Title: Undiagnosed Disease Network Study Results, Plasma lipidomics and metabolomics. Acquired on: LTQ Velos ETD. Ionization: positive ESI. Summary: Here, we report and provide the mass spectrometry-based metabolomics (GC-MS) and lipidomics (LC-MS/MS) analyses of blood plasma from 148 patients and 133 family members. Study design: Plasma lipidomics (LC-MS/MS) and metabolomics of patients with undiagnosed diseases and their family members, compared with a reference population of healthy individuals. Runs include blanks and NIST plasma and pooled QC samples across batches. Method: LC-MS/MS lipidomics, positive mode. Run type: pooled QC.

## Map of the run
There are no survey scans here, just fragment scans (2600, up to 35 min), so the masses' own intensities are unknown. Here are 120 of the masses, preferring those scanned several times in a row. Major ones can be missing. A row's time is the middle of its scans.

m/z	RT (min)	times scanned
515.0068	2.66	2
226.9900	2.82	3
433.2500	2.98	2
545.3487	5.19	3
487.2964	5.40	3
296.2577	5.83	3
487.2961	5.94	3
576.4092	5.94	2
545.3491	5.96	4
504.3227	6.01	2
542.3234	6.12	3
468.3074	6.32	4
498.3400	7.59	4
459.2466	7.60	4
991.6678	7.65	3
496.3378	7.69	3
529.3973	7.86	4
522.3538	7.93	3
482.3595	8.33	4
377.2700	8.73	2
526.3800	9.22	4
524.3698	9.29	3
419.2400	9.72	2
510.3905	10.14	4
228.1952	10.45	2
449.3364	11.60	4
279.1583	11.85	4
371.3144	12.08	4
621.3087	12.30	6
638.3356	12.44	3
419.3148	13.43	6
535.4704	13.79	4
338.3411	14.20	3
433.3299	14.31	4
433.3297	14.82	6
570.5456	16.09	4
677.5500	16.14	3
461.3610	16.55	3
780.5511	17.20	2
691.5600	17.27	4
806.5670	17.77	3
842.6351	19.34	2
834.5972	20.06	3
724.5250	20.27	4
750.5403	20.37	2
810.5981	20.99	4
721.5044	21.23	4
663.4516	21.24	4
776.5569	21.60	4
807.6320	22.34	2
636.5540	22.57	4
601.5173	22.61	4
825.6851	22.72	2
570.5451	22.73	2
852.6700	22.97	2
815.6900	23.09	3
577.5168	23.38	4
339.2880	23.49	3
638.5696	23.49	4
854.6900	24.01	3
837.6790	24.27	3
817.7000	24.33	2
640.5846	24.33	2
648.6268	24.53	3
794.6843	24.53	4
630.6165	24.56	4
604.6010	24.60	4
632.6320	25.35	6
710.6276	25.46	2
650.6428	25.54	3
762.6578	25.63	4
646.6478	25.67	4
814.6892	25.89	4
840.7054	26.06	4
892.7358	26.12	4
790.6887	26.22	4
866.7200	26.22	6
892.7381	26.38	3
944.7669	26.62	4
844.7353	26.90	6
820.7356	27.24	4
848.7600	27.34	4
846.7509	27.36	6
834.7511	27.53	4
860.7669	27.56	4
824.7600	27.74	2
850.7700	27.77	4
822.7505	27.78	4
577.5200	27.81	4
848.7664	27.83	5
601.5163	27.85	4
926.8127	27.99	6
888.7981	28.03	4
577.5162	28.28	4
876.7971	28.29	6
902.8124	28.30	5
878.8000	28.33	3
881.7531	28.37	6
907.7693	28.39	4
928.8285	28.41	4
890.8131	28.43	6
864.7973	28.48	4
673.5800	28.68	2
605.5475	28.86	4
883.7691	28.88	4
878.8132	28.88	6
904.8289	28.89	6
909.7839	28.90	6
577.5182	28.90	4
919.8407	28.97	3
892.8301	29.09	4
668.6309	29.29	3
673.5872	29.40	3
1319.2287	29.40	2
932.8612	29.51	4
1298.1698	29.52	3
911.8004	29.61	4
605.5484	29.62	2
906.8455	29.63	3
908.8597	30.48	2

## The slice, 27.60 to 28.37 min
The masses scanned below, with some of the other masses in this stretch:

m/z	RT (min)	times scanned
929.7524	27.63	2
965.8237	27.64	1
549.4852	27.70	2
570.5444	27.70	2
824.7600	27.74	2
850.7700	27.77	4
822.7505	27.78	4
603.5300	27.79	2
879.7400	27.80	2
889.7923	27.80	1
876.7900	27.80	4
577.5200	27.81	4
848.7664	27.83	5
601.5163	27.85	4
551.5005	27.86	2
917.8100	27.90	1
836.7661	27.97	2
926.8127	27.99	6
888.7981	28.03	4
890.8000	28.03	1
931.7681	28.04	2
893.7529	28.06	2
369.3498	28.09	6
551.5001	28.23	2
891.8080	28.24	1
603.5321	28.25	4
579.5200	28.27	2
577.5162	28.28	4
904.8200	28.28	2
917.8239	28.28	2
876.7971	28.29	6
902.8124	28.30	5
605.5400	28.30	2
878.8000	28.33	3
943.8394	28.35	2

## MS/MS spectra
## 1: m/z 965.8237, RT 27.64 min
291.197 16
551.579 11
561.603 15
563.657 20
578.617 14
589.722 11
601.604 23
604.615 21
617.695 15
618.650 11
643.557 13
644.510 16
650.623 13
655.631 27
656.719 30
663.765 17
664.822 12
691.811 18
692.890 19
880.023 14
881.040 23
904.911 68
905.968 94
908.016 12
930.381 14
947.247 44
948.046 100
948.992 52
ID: Tentative composition C61H109N2O6+. Another ion of the same compound would help confirm this.

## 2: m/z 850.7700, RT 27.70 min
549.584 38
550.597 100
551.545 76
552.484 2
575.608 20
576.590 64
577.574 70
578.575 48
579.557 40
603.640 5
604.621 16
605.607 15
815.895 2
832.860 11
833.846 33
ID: Tentative composition C53H102NO6+. What was isolated is the M+2 isotope of that ion.

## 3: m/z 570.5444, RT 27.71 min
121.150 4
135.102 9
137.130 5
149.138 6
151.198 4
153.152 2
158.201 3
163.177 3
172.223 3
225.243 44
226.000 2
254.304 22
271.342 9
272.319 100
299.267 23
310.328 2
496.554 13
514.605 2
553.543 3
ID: Tentative composition C35H72NO4+. A better scan would help confirm this.

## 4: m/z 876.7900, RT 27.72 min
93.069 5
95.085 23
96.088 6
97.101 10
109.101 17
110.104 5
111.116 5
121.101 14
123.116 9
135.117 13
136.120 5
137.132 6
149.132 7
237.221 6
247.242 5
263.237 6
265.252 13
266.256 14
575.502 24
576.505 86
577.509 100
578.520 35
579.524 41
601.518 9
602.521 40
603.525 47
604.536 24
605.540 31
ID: Tentative composition C55H104NO6+. What was isolated is the M+2 isotope of that ion.

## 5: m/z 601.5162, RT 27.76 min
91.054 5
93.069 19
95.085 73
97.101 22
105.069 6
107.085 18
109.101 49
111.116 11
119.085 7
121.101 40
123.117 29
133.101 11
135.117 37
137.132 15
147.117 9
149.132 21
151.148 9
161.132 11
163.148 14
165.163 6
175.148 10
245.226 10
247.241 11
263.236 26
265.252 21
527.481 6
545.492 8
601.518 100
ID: Tentative composition C39H69O4+. (p = 0.85).
Peak formulas, by exact mass: 601.518 precursor; 545.492 C36H65O3+ (loss of C3H4O); 527.481 C36H63O2+ (loss of C3H6O2); 265.252 C18H33O+; 263.236 C18H31O+; 247.241 C18H31+; 245.226 C18H29+; 175.148 C13H19+; 165.163 C12H21+; 163.148 C12H19+; 161.132 C12H17+; 151.148 C11H19+; 149.132 C11H17+; 147.117 C11H15+; 137.132 C10H17+; 135.117 C10H15+; 133.101 C10H13+; 123.117 C9H15+; 121.101 C9H13+; 119.085 C9H11+; 111.116 C8H15+; 109.101 C8H13+; 107.085 C8H11+; 105.069 C8H9+; 97.101 C7H13+; 95.085 C7H11+; 93.069 C7H9+; 91.054 C7H7+

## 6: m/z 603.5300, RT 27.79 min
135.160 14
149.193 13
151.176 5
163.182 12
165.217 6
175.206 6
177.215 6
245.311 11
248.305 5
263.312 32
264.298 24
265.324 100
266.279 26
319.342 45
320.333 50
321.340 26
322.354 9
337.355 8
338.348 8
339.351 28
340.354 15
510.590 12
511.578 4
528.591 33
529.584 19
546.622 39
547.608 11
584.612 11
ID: Tentative composition C39H71O4+. A better scan would help confirm this.

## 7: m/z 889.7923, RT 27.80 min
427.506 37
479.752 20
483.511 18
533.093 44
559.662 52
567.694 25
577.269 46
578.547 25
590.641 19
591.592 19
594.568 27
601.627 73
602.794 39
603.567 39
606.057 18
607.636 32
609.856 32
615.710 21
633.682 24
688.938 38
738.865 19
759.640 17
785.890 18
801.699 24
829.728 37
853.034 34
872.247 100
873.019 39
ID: Tentative composition C55H105N2O6+. Another ion of the same compound would help confirm this.

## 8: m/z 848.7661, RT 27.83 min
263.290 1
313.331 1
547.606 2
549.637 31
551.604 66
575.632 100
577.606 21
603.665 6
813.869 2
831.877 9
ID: Composition C53H102NO6+; not identified further. A better scan would help confirm this.

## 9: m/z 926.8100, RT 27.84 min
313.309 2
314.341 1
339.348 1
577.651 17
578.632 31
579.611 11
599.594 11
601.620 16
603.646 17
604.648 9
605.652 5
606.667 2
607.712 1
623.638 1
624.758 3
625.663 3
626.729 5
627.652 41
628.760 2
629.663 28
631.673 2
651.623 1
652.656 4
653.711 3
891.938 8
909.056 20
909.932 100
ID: Composition C59H108NO6+; not identified further. A better scan would help confirm this.

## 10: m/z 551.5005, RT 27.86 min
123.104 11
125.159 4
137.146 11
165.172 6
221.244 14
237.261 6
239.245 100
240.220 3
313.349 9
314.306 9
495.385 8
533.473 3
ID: Composition C35H67O4+; not identified further. A better scan would help confirm this.

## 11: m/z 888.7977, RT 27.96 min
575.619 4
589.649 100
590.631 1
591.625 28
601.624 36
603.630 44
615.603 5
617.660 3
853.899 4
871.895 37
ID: Tentative composition C56H106NO6+. (p = 0.71).
Peak formulas, by exact mass: 601.624 C42H81O+

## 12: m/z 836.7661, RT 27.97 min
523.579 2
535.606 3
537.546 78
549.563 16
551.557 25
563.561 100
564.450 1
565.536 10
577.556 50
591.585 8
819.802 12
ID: Tentative composition C52H102NO6+. A better scan would help confirm this. (p = 0.78).
Peak formulas, by exact mass: 577.556 C38H73O3+

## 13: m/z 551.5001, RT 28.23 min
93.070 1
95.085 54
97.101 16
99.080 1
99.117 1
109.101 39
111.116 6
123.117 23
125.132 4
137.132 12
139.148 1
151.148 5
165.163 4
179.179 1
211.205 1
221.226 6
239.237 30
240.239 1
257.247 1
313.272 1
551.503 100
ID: Composition C35H67O4+; not identified further. (p = 1.00).
Peak formulas, by exact mass: 551.503 precursor; 239.237 C16H31O+; 221.226 C16H29+; 165.163 C12H21+; 151.148 C11H19+; 137.132 C10H17+; 125.132 C9H17+; 123.117 C9H15+; 111.116 C8H15+; 109.101 C8H13+; 97.101 C7H13+; 95.085 C7H11+

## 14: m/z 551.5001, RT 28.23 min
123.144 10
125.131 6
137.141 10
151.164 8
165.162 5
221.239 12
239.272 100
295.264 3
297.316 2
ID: Composition C35H67O4+; not identified further. (p = 0.98). Likely class: Glycerolipids. A better scan would help confirm this.
Peak formulas, by exact mass: 239.272 C17H35+

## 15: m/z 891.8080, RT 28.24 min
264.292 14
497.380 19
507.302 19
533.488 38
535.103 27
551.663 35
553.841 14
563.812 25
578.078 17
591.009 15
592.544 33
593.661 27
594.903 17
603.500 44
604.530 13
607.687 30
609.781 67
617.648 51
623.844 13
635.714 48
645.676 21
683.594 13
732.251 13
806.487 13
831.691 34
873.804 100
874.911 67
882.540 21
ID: Tentative composition C55H107N2O6+. Another ion of the same compound would help confirm this.

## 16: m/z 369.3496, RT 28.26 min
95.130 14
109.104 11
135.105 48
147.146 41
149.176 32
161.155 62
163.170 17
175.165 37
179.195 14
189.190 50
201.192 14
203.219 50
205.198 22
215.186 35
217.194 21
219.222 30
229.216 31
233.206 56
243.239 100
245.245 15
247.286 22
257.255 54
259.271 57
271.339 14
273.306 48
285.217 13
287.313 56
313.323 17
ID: Composition C27H45+; not identified further. A better scan would help confirm this. Some main peaks are unassigned, so the spectrum may be mixed.

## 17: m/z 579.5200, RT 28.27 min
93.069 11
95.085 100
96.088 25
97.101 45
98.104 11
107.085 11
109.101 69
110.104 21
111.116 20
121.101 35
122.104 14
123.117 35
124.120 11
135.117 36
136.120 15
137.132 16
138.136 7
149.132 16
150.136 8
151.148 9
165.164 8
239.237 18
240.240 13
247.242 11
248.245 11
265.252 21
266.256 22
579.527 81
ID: Small ions: 165.164 C12H21+, 151.148 C11H19+, 149.132 C11H17+, 137.132 C10H17+, 135.117 C10H15+, 123.117 C9H15+, 121.101 C9H13+, 111.116 C8H15+, 109.101 C8H13+, 107.085 C8H11+, 97.101 C7H13+, 95.085 C7H11+, 93.069 C7H9+. Ranked ion formulas (unconfirmed): C39H67N2O+, score 0.11. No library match.

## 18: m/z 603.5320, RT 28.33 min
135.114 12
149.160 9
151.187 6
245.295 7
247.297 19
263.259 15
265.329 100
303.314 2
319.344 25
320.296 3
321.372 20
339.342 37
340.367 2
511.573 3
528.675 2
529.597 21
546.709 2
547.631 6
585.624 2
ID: Tentative composition C39H71O4+.

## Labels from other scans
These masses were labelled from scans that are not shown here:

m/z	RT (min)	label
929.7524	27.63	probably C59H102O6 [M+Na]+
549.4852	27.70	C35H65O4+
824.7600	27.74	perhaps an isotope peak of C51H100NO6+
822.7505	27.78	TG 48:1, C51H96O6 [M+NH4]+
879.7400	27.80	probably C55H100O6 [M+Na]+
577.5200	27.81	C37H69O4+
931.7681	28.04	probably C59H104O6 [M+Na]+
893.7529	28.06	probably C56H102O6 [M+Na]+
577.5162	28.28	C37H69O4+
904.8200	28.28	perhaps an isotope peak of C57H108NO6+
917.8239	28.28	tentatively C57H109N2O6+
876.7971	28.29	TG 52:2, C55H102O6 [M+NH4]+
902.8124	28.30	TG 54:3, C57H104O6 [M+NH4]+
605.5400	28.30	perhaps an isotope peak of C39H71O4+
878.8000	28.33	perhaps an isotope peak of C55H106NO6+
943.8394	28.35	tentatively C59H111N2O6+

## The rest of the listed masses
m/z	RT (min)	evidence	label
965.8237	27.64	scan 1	tentatively C61H109N2O6+
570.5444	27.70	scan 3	tentatively C35H72NO4+
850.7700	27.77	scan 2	perhaps an isotope peak of C53H102NO6+
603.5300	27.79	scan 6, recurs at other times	tentatively C39H71O4+ (perhaps background, or a peak's tail)
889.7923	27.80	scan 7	tentatively C55H105N2O6+
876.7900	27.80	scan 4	perhaps an isotope peak of C55H104NO6+
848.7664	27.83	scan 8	probably C53H102NO6+
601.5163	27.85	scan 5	tentatively C39H69O4+
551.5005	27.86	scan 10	probably C35H67O4+
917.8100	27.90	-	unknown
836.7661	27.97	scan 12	tentatively C52H102NO6+
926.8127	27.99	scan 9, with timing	probably [M+NH4]+ of the molecule that gives 931.7681 (C59H104O6)
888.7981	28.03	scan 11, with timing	probably [M+NH4]+ of the molecule that gives 893.7529 (C56H102O6)
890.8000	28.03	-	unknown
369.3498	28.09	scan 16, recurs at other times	probably C27H45+ (the spectrum may be mixed) (perhaps background, or a peak's tail)
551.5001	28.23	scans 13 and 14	C35H67O4+
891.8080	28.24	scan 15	tentatively C55H107N2O6+
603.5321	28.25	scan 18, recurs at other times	tentatively C39H71O4+ (perhaps background, or a peak's tail)
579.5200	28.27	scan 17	unknown

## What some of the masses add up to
- At 28.04 min, 2 masses probably come from one molecule, C59H104O6: 931.7681 [M+Na]+ and 926.8127 [M+NH4]+.
- At 28.06 min, 2 masses probably come from one molecule, C56H102O6: 893.7529 [M+Na]+ and 888.7981 [M+NH4]+.